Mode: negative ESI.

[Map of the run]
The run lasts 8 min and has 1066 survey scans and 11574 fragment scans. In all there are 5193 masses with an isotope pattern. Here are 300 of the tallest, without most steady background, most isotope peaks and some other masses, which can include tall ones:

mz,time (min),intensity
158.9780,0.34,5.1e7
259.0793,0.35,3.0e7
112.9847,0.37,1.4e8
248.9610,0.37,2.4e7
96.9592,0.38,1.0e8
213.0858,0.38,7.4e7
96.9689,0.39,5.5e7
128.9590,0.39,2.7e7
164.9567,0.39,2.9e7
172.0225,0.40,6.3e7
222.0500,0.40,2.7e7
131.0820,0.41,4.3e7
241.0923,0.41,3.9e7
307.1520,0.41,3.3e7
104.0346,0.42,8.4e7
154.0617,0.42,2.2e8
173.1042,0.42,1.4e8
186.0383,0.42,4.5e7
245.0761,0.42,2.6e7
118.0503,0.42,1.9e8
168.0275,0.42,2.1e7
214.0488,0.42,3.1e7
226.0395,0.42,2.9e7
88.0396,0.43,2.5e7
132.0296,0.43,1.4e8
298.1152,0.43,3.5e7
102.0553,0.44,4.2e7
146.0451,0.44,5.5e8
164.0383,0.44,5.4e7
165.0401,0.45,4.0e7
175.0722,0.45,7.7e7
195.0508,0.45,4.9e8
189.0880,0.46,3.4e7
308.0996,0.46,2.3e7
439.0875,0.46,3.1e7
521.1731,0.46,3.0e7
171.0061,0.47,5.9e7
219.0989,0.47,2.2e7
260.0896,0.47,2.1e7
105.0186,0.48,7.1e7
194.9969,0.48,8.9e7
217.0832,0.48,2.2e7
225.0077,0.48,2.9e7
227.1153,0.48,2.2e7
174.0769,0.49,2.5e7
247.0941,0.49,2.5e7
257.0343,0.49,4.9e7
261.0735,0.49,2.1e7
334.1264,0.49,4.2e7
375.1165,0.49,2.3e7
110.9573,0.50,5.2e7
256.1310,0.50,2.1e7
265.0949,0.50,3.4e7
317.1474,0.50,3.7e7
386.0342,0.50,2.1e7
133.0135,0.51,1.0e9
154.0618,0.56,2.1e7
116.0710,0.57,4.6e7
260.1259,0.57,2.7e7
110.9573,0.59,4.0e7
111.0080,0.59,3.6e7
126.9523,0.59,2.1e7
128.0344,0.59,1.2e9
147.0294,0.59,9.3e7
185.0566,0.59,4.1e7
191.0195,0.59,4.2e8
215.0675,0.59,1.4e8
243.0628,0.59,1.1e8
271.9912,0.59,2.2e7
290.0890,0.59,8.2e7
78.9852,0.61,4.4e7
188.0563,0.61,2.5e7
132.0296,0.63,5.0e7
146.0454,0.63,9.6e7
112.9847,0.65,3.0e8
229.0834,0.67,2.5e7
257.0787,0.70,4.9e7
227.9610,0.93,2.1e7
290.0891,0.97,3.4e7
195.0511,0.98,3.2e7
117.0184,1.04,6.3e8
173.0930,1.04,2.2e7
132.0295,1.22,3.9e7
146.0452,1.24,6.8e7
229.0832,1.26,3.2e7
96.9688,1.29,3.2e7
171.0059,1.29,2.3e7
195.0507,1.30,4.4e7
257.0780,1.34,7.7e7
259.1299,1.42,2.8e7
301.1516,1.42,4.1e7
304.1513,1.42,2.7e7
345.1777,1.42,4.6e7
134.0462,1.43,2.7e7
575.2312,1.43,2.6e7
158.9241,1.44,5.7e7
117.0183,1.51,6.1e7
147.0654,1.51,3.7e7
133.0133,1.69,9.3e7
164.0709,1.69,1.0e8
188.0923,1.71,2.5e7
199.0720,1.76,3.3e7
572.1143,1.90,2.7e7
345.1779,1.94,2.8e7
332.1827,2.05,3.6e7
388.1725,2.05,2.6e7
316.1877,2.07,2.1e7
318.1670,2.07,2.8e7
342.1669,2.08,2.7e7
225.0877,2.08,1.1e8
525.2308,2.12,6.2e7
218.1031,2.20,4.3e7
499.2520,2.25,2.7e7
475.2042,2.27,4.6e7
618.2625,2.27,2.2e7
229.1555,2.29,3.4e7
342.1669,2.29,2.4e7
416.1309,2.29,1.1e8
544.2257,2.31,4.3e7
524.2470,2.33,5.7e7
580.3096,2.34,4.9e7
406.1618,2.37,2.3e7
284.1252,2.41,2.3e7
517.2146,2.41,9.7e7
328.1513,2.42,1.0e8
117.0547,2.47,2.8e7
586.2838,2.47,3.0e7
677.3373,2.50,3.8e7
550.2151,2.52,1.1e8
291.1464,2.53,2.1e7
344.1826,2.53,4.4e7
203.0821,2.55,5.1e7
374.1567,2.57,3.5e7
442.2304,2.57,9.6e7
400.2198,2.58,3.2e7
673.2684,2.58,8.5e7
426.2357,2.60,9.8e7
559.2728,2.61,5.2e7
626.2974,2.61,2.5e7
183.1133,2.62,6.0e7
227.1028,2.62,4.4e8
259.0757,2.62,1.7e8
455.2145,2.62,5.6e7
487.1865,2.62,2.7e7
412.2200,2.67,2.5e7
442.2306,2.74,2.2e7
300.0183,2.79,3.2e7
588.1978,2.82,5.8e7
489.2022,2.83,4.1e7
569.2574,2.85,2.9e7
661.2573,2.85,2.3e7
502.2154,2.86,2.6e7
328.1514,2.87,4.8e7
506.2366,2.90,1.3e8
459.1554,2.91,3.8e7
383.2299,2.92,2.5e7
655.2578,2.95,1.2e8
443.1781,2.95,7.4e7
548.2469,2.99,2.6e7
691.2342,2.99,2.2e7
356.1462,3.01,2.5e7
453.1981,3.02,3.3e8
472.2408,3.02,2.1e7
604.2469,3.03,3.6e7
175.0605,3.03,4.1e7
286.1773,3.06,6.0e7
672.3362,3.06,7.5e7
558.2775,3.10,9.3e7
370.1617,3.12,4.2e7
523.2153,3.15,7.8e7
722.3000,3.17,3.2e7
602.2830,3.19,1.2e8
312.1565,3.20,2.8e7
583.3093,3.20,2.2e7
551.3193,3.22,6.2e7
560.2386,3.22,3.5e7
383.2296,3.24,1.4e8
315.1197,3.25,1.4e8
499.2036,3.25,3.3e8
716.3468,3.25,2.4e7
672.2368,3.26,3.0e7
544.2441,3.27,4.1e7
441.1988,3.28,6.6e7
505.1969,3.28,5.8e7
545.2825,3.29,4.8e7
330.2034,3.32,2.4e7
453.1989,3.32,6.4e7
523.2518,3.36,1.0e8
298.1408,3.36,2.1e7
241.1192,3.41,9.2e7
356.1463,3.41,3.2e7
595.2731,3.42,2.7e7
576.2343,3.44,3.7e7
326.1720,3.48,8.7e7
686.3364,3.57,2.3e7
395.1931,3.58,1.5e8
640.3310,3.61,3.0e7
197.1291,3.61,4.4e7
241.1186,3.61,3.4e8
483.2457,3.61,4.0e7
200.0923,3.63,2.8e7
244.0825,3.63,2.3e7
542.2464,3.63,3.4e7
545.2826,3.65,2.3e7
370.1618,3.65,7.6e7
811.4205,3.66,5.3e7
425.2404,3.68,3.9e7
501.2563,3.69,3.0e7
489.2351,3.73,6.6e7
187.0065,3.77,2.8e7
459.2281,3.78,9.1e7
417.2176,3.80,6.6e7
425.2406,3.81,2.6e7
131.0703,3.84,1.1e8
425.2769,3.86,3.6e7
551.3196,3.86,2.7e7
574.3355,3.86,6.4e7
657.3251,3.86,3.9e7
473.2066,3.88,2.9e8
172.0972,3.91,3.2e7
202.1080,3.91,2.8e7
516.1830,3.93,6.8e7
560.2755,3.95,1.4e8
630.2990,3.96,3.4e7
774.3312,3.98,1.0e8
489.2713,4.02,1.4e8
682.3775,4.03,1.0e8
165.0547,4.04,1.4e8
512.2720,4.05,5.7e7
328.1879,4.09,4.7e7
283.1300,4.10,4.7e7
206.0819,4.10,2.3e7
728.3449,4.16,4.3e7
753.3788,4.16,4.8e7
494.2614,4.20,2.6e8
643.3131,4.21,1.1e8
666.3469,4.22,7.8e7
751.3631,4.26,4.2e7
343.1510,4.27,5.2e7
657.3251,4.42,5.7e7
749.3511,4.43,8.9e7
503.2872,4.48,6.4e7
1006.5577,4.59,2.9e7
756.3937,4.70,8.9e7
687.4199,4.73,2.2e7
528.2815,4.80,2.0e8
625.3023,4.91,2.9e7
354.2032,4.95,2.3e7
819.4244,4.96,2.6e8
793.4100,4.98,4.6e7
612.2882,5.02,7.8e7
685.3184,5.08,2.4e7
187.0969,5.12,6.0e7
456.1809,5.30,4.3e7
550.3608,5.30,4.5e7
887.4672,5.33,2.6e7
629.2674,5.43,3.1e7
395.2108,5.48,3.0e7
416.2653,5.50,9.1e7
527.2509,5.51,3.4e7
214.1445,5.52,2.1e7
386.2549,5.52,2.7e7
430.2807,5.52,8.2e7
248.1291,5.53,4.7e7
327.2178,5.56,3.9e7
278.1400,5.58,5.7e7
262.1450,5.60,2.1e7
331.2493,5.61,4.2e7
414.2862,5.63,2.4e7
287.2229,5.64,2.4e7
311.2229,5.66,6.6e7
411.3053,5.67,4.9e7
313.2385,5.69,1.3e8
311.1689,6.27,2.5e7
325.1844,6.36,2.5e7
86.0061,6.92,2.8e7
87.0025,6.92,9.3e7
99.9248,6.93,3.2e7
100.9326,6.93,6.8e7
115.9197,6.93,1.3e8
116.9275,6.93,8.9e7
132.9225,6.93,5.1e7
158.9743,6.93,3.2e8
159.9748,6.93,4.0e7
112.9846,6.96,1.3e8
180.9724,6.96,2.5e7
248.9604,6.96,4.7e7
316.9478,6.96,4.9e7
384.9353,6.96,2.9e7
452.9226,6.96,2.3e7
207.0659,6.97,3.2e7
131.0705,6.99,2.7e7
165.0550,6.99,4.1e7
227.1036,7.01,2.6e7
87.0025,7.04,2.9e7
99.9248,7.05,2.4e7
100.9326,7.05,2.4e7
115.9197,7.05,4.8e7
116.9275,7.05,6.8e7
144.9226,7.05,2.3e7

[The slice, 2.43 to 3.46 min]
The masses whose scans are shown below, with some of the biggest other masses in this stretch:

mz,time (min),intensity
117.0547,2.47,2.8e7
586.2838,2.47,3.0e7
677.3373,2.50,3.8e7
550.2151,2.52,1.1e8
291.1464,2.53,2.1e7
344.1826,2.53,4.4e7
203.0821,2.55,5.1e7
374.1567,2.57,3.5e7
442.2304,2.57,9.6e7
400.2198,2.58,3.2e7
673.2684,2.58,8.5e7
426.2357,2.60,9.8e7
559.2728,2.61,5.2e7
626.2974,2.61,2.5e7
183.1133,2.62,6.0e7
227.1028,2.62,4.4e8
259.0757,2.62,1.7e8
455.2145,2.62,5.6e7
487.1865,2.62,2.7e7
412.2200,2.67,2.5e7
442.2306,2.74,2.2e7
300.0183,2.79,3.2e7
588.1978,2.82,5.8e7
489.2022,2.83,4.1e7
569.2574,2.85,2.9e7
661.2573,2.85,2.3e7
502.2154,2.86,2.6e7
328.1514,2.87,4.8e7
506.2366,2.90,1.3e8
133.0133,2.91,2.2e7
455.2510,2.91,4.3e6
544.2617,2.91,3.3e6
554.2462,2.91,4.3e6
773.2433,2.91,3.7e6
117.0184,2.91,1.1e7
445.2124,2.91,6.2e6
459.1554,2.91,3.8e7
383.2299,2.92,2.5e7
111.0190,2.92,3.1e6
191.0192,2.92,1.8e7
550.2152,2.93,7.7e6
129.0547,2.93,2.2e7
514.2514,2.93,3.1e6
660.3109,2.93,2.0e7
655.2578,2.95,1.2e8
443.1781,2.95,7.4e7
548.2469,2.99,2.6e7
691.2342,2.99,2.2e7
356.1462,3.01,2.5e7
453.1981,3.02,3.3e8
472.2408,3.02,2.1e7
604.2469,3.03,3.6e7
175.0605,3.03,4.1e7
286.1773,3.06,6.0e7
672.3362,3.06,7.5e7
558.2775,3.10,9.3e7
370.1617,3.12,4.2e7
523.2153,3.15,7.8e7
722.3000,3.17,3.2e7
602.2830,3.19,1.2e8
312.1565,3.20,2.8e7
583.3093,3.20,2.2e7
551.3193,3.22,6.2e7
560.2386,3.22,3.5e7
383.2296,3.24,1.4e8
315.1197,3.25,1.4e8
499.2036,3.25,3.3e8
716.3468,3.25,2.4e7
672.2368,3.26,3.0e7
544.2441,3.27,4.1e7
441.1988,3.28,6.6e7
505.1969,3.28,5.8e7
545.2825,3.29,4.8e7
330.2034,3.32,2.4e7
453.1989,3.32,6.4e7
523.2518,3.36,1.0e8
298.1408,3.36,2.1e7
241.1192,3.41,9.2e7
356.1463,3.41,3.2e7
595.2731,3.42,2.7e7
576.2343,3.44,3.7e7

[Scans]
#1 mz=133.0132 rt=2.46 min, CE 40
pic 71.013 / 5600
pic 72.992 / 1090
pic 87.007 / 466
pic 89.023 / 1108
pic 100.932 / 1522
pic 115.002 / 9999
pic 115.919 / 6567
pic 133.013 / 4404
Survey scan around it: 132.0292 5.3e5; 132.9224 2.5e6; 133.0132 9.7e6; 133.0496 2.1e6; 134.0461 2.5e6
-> The ion is C4H5O5-. Confidence 0.92.
Peak formulas, by exact mass: 133.013 = C4H5O5- (precursor); 115.002 = C4H3O4- (loss of H2O); 89.023 = C3H5O3- (loss of CO2); 87.007 = C3H3O3- (loss of CH2O2); 72.992 = C2HO3- (loss of C2H4O2); 71.013 = C3H3O2- (loss of CH2O3)

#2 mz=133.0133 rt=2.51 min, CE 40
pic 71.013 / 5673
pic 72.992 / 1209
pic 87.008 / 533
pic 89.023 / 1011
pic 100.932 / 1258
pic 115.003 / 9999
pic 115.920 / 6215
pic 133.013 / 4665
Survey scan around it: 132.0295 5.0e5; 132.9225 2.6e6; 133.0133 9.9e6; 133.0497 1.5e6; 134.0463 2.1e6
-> The ion is C4H5O5-. Confidence 0.92.
Peak formulas, by exact mass: 133.013 = C4H5O5- (precursor); 115.003 = C4H3O4- (loss of H2O); 89.023 = C3H5O3- (loss of CO2); 87.008 = C3H3O3- (loss of CH2O2); 72.992 = C2HO3- (loss of C2H4O2); 71.013 = C3H3O2- (loss of CH2O3)

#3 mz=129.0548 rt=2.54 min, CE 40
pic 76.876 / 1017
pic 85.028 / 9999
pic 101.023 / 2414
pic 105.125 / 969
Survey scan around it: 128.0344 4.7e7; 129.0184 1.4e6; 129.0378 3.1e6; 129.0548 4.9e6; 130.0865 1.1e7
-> The ion is C6H9O3-. Confidence 0.92.
Peak formulas, by exact mass: 101.023 = C4H5O3- (loss of C2H4); 85.028 = C4H5O2- (loss of C2H4O)

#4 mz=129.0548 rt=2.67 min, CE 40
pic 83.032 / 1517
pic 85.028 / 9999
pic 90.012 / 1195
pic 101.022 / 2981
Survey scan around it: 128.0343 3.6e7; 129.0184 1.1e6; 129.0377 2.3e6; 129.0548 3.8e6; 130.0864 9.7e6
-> The ion is C6H9O3-. Confidence 0.98.
Peak formulas, by exact mass: 101.022 = C4H5O3- (loss of C2H4); 85.028 = C4H5O2- (loss of C2H4O)

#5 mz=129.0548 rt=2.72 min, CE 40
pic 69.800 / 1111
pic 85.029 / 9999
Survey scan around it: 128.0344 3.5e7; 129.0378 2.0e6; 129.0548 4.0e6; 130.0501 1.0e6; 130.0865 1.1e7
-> The ion is C6H9O3-. This scan alone may not settle the call. Confidence 0.96.
Peak formulas, by exact mass: 85.029 = C4H5O2- (loss of C2H4O)

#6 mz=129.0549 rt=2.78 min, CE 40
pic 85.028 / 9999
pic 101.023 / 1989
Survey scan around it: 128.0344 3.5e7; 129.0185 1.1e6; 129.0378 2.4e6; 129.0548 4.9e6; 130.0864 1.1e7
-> The ion is C6H9O3-. This scan alone may not settle the call. Confidence 0.96.
Peak formulas, by exact mass: 101.023 = C4H5O3- (loss of C2H4); 85.028 = C4H5O2- (loss of C2H4O)

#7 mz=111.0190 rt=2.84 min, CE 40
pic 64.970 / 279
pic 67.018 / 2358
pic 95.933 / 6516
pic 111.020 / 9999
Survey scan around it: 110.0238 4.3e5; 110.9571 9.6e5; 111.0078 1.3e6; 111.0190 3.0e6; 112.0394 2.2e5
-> Ion formula probably C4H3N2O2-. Possibly formed in the source.

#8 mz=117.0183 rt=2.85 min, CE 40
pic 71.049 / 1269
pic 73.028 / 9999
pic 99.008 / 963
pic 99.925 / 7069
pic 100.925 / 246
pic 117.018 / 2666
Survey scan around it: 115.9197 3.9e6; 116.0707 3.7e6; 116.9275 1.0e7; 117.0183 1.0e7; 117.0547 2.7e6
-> [M-H]- of C4H6O4; best candidate, uncertain: Succinic acid, O=C(O)CCC(=O)O. Confidence 0.65. The spectrum may be mixed.
Peak formulas, by exact mass: 117.018 = C4H5O4- (precursor); 99.008 = C4H3O3- (loss of H2O); 73.028 = C3H5O2- (loss of CO2)
Candidates for C4H6O4 [M-H]-, with the chance of each: Succinic acid, O=C(O)CCC(=O)O: 0.65; none of these: 0.35

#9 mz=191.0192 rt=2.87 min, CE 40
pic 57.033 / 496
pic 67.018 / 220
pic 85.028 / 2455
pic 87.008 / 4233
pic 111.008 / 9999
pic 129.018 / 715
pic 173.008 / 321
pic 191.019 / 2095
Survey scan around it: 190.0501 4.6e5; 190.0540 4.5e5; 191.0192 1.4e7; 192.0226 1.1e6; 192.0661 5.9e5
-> [M-H]-, C6H8O7, O=C(O)CC(O)(CC(=O)O)C(=O)O, Citric acid [level 2].
Peak formulas, by exact mass: 191.019 = C6H7O7- (precursor); 173.008 = C6H5O6- (loss of H2O); 129.018 = C5H5O4- (loss of CH2O3); 111.008 = C5H3O3- (loss of CH4O4); 87.008 = C3H3O3-; 85.028 = C4H5O2-; 57.033 = C3H5O-

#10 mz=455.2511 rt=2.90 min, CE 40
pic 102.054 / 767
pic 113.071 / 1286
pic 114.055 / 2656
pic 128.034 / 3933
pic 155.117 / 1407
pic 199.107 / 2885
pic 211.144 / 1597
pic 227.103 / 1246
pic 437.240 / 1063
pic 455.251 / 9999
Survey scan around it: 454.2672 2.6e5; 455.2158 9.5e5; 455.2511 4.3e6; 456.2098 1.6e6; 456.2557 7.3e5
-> Tentative formulas, best first: C21H35N4O7- 0.45. Precursor loses H2O to 437.240. Low-mass fragments fit 128.034 C5H6NO3-, 114.055 C5H8NO2-, 113.071 C5H9N2O-, 102.054 C4H8NO2-.

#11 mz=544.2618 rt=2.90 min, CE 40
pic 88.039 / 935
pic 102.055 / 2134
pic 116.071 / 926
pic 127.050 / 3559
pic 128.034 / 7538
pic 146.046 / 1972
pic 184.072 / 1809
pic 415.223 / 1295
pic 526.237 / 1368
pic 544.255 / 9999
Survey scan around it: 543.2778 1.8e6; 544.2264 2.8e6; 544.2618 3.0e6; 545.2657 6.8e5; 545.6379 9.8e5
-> Low-mass fragments fit 128.034 C5H6NO3-, 116.071 C5H10NO2-, 102.055 C4H8NO2-, 88.039 C3H6NO2-. The spectrum may be mixed.

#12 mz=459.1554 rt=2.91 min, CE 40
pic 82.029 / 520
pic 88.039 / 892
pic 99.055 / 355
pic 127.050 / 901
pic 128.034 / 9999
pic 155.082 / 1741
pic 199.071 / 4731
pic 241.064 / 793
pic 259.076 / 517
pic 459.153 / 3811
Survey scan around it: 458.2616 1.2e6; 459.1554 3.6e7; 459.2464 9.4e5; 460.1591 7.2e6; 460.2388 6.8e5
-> Likely formula C18H28N4O8S ([M-H]-, ion C18H27N4O8S-). Confidence 0.94.
Peak formulas, by exact mass: 459.153 = C18H27N4O8S- (precursor); 199.071 = C8H11N2O4-; 155.082 = C7H11N2O2-; 128.034 = C5H6NO3-; 127.050 = C5H7N2O2-; 88.039 = C3H6NO2-; 82.029 = C4H4NO-
Candidates for C18H28N4O8S [M-H]-, with the chance of each: CSCCC(NC(=O)C1CCC(=O)N1)C(=O)NC(CCC(=O)O)C(=O)NC(C)C(=O)O (in silico): 0.20; none of these: 0.80

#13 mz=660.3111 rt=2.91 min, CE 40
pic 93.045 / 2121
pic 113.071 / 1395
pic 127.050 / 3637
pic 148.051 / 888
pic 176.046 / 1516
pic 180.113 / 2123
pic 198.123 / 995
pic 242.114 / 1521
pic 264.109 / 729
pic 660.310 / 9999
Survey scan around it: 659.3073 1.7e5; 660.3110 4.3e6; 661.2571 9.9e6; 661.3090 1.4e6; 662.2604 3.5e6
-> Low-mass fragments fit 113.071 C5H9N2O-.

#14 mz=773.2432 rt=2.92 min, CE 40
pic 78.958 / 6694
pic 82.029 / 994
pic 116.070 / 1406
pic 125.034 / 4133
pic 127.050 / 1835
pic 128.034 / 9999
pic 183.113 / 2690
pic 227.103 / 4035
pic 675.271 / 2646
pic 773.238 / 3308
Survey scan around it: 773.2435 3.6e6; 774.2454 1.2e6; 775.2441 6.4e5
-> Low-mass fragments fit 128.034 C5H6NO3-, 116.070 C5H10NO2-.

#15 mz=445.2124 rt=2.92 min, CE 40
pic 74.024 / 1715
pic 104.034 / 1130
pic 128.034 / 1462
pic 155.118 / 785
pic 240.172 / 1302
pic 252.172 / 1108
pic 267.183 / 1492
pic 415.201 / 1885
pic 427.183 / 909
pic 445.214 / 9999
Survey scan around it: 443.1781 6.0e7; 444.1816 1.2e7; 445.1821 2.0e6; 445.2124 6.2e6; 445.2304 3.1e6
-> Tentative formulas, best first: C27H29N2O4- 0.26; C19H33N4O6S- 0.14. Precursor loses CH2O to 415.201. Low-mass fragments fit 128.034 C5H6NO3-, 104.034 C3H6NO3-, 74.024 C2H4NO2-. Often a marker: 74.024 (glycinate); isomers are possible.

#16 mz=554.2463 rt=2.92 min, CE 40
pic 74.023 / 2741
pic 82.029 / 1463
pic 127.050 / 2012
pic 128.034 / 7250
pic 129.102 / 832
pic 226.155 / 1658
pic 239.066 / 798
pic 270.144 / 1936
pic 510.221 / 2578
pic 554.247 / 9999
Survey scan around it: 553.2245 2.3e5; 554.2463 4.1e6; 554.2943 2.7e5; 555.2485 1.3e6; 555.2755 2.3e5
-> Low-mass fragments fit 82.029 C4H4NO-, 74.023 C2H4NO2-. Often a marker: 74.023 (glycinate); isomers are possible.

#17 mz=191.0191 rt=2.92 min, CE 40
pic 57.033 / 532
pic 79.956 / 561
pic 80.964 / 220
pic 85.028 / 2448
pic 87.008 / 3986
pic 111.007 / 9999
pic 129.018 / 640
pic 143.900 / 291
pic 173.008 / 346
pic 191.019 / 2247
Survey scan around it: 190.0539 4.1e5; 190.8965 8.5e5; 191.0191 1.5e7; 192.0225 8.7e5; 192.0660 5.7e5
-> Putatively Citric acid (C6H8O7, [M-H]-): O=C(O)CC(O)(CC(=O)O)C(=O)O.
Peak formulas, by exact mass: 191.019 = C6H7O7- (precursor); 173.008 = C6H5O6- (loss of H2O); 129.018 = C5H5O4- (loss of CH2O3); 111.007 = C5H3O3- (loss of CH4O4); 87.008 = C3H3O3-; 85.028 = C4H5O2-; 57.033 = C3H5O-

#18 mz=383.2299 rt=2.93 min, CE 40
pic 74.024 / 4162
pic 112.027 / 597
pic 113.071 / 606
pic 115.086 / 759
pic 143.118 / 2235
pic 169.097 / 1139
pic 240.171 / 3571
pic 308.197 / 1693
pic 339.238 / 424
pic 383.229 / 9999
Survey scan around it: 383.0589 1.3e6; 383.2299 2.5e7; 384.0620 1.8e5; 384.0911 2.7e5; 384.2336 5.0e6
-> Likely formula C18H32N4O5 ([M-H]-, ion C18H31N4O5-). Confidence 0.98.
Peak formulas, by exact mass: 383.229 = C18H31N4O5- (precursor); 339.238 = C17H31N4O3- (loss of CO2); 169.097 = C8H13N2O2-; 143.118 = C7H15N2O-; 115.086 = C5H11N2O-; 113.071 = C5H9N2O-; 74.024 = C2H4NO2-

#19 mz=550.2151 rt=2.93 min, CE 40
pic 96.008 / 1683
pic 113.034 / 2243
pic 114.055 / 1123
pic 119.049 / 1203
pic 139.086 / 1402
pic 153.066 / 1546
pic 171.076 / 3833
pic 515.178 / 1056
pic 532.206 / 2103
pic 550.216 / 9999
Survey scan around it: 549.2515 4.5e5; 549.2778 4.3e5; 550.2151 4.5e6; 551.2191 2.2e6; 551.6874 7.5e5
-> Low-mass fragments fit 113.034 C4H5N2O2-.

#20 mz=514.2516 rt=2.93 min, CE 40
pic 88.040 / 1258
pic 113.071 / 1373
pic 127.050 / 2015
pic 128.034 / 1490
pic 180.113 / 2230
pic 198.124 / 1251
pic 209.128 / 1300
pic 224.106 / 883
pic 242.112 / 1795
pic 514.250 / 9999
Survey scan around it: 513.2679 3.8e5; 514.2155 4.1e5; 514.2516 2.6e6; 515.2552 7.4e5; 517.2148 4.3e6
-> Low-mass fragments fit 128.034 C5H6NO3-, 88.040 C3H6NO2-.

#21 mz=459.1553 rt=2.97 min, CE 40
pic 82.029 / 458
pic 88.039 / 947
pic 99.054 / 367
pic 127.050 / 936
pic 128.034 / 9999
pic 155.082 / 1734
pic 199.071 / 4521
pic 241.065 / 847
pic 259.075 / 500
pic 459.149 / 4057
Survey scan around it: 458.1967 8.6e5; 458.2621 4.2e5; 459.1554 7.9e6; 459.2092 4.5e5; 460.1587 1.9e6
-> Likely formula C18H28N4O8S ([M-H]-, ion C18H27N4O8S-). Confidence 0.94.
Peak formulas, by exact mass: 459.149 = C18H27N4O8S- (precursor); 259.075 = C10H15N2O4S-; 199.071 = C8H11N2O4-; 155.082 = C7H11N2O2-; 128.034 = C5H6NO3-; 127.050 = C5H7N2O2-; 88.039 = C3H6NO2-; 82.029 = C4H4NO-
Candidates for C18H28N4O8S [M-H]-, with the chance of each: CSCCC(NC(=O)C1CCC(=O)N1)C(=O)NC(CCC(=O)O)C(=O)NC(C)C(=O)O (in silico): 0.20; none of these: 0.80

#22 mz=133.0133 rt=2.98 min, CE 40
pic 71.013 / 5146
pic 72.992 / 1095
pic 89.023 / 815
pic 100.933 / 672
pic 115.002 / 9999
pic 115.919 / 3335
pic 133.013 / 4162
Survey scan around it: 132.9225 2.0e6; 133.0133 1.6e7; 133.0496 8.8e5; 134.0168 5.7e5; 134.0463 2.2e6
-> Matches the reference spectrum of Malic acid. Formula C4H6O5, ion [M-H]-, structure O=C(O)CC(O)C(=O)O.
Peak formulas, by exact mass: 133.013 = C4H5O5- (precursor); 115.002 = C4H3O4- (loss of H2O); 89.023 = C3H5O3- (loss of CO2); 72.992 = C2HO3- (loss of C2H4O2); 71.013 = C3H3O2- (loss of CH2O3)

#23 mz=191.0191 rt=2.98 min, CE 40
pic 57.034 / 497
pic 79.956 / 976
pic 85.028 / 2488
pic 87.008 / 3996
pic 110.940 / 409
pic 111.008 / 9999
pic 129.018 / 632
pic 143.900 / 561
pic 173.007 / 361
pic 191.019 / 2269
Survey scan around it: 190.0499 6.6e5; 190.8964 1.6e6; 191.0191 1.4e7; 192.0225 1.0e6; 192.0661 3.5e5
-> Putatively Citric acid (C6H8O7, [M-H]-): O=C(O)CC(O)(CC(=O)O)C(=O)O.
Peak formulas, by exact mass: 191.019 = C6H7O7- (precursor); 173.007 = C6H5O6- (loss of H2O); 129.018 = C5H5O4- (loss of CH2O3); 111.008 = C5H3O3- (loss of CH4O4); 87.008 = C3H3O3-; 85.028 = C4H5O2-; 57.034 = C3H5O-

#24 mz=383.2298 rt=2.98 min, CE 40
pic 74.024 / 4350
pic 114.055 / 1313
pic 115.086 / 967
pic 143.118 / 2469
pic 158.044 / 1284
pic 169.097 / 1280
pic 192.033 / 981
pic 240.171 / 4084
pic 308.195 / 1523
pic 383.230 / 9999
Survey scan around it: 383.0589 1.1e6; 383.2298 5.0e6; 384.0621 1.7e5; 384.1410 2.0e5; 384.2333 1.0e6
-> Likely formula C18H32N4O5 ([M-H]-, ion C18H31N4O5-). Confidence 1.00.
Peak formulas, by exact mass: 383.230 = C18H31N4O5- (precursor); 308.195 = C16H26N3O3- (loss of C2H5NO2); 169.097 = C8H13N2O2-; 158.044 = C6H8NO4-; 143.118 = C7H15N2O-; 115.086 = C5H11N2O-; 114.055 = C5H8NO2-; 74.024 = C2H4NO2-

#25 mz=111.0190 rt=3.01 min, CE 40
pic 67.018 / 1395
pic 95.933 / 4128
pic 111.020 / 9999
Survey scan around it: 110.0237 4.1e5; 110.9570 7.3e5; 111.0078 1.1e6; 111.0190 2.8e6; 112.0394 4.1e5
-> Likely inorganic or metal-containing ion. Confidence 0.80.

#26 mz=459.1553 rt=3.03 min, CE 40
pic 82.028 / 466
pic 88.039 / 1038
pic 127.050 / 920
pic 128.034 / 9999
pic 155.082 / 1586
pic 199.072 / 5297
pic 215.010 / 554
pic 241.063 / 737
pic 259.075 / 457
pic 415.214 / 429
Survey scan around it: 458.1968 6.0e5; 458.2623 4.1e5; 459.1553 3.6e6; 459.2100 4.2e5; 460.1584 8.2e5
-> Likely formula C18H28N4O8S ([M-H]-, ion C18H27N4O8S-). Confidence 0.94.
Peak formulas, by exact mass: 259.075 = C10H15N2O4S-; 199.072 = C8H11N2O4-; 155.082 = C7H11N2O2-; 128.034 = C5H6NO3-; 127.050 = C5H7N2O2-; 88.039 = C3H6NO2-; 82.028 = C4H4NO-
Candidates for C18H28N4O8S [M-H]-, with the chance of each: CSCCC(NC(=O)C1CCC(=O)N1)C(=O)NC(CCC(=O)O)C(=O)NC(C)C(=O)O (in silico): 0.20; none of these: 0.80

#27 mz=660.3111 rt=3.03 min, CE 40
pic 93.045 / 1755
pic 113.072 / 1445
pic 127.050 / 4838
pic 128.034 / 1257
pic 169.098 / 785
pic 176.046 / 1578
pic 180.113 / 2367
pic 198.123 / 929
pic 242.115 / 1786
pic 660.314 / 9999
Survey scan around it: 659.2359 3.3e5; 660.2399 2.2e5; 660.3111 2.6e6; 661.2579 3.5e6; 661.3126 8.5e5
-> Low-mass fragments fit 128.034 C5H6NO3-, 113.072 C5H9N2O-.

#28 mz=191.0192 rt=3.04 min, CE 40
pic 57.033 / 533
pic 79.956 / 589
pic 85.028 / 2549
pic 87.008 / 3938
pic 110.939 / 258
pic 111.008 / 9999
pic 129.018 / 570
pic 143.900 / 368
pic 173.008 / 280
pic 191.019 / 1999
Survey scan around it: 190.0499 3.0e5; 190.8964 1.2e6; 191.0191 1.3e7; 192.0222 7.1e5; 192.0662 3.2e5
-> Neutral formula C6H8O7 ([M-H]-); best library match Citric acid, SMILES O=C(O)CC(O)(CC(=O)O)C(=O)O.
Peak formulas, by exact mass: 191.019 = C6H7O7- (precursor); 173.008 = C6H5O6- (loss of H2O); 129.018 = C5H5O4- (loss of CH2O3); 111.008 = C5H3O3- (loss of CH4O4); 87.008 = C3H3O3-; 85.028 = C4H5O2-; 57.033 = C3H5O-

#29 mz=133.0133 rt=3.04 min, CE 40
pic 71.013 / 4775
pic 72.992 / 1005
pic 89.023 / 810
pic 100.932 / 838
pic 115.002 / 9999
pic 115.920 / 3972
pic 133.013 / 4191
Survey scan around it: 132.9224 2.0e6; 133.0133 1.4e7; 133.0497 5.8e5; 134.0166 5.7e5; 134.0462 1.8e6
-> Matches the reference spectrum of Malic acid. Formula C4H6O5, ion [M-H]-, structure O=C(O)CC(O)C(=O)O.
Peak formulas, by exact mass: 133.013 = C4H5O5- (precursor); 115.002 = C4H3O4- (loss of H2O); 89.023 = C3H5O3- (loss of CO2); 72.992 = C2HO3- (loss of C2H4O2); 71.013 = C3H3O2- (loss of CH2O3)

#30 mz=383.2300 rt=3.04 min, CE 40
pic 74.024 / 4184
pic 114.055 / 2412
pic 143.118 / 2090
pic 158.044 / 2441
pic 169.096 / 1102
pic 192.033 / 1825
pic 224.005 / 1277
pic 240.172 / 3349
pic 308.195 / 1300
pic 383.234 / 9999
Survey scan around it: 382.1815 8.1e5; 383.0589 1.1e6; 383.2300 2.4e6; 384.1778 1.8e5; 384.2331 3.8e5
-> Precursor loses C2H5NO2 to 308.195. Low-mass fragments fit 74.024 C2H4NO2-. Often a marker: 74.024 (glycinate); isomers are possible.

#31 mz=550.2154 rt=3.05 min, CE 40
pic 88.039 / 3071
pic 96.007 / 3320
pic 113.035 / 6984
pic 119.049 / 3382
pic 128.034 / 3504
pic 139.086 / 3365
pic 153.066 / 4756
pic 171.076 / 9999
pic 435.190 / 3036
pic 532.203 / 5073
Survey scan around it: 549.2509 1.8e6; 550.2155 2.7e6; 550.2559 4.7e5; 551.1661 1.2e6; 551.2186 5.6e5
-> [M-H]- of C24H33N5O10; a weak lead is CC(NC(=O)C(N)CC(=O)O)C(=O)NC(Cc1ccc(O)cc1)C(=O)N1CCCC1C(=O)NC(CO)C(=O)O or something close to it. Confidence 0.51.
Peak formulas, by exact mass: 532.203 = C24H30N5O9- (loss of H2O); 171.076 = C7H11N2O3-; 153.066 = C7H9N2O2-; 139.086 = C7H11N2O-; 128.034 = C5H6NO3-; 119.049 = C8H7O-; 113.035 = C4H5N2O2-; 88.039 = C3H6NO2-
Candidates for C24H33N5O10 [M-H]-, with the chance of each: CC(NC(=O)C(N)CC(=O)O)C(=O)NC(Cc1ccc(O)cc1)C(=O)N1CCCC1C(=O)NC(CO)C(=O)O: 0.36; none of these: 0.64

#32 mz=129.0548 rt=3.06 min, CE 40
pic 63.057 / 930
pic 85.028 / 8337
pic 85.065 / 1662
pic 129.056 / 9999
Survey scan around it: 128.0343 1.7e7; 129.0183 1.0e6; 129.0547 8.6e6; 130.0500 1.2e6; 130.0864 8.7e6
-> The ion is C6H9O3-. Confidence 1.00.
Peak formulas, by exact mass: 129.056 = C6H9O3- (precursor); 85.065 = C5H9O- (loss of CO2); 85.028 = C4H5O2- (loss of C2H4O)

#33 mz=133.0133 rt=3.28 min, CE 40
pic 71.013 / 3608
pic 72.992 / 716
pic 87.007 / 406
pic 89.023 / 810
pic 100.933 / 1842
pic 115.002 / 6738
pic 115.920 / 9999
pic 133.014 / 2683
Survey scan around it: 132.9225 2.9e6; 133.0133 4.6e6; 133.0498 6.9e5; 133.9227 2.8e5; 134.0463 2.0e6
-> The ion is C4H5O5-.

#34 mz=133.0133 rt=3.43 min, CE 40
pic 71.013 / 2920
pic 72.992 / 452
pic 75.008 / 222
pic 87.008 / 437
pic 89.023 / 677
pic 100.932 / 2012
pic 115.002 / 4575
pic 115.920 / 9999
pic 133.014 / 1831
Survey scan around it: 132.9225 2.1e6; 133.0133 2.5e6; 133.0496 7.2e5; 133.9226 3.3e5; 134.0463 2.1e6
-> The ion is C4H5O5-. Some main peaks are unassigned, so the spectrum may be mixed. The spectrum may be mixed.

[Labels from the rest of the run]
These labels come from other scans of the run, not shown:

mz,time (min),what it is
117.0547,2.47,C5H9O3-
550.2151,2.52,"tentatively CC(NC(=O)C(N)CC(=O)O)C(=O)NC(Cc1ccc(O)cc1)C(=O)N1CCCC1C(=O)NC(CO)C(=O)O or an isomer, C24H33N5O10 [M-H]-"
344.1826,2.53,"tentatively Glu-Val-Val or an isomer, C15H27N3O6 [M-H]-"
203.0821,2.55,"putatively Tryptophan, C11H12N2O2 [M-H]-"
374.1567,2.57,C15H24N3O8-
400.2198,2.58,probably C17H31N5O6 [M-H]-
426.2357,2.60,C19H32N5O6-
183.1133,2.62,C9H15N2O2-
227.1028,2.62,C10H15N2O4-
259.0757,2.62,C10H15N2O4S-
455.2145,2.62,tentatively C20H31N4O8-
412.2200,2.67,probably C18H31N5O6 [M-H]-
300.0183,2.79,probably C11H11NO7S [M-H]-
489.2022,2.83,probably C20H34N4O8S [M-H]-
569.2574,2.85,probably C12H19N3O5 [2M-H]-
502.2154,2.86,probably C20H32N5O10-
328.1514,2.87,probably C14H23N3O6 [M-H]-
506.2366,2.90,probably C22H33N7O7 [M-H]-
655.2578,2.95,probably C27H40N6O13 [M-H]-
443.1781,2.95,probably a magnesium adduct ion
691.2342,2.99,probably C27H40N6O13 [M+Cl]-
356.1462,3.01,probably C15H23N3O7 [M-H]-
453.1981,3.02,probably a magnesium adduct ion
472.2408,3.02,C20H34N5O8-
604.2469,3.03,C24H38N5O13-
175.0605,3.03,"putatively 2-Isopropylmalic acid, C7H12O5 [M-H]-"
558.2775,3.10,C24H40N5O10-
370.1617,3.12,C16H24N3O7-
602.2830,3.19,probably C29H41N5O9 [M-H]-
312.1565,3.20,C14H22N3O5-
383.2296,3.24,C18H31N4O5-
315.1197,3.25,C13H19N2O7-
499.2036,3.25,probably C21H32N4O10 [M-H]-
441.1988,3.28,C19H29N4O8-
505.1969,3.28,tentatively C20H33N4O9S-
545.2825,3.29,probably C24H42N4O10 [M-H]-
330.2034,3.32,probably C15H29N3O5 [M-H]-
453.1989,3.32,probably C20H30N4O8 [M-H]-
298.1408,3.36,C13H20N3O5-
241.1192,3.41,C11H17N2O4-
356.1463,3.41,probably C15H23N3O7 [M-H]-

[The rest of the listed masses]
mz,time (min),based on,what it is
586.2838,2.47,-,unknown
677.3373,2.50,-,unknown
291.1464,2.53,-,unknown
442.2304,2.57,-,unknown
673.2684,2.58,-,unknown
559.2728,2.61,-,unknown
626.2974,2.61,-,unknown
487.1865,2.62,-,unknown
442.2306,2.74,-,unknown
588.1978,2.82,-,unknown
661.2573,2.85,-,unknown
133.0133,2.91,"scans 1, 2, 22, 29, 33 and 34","putatively Malic acid, C4H6O5 [M-H]-"
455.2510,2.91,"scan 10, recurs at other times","unknown (perhaps background, or a peak's tail)"
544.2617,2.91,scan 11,unknown
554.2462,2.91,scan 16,unknown
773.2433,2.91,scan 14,unknown
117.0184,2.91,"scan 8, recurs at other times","tentatively Succinic acid, C4H6O4 [M-H]- (the spectrum may be mixed) (perhaps background, or a peak's tail)"
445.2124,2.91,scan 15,unknown
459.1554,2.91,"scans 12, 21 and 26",probably C18H28N4O8S [M-H]-
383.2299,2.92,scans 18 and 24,probably C18H32N4O5 [M-H]-
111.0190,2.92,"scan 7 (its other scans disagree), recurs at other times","tentatively C4H3N2O2- (perhaps background, or a peak's tail)"
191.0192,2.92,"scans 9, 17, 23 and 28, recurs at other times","putatively Citric acid, C6H8O7 [M-H]- (perhaps background, or a peak's tail)"
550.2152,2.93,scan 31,"tentatively CC(NC(=O)C(N)CC(=O)O)C(=O)NC(Cc1ccc(O)cc1)C(=O)N1CCCC1C(=O)NC(CO)C(=O)O or an isomer, C24H33N5O10 [M-H]-"
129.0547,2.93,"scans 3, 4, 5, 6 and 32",C6H9O3-
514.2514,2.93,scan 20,unknown
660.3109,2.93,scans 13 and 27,unknown
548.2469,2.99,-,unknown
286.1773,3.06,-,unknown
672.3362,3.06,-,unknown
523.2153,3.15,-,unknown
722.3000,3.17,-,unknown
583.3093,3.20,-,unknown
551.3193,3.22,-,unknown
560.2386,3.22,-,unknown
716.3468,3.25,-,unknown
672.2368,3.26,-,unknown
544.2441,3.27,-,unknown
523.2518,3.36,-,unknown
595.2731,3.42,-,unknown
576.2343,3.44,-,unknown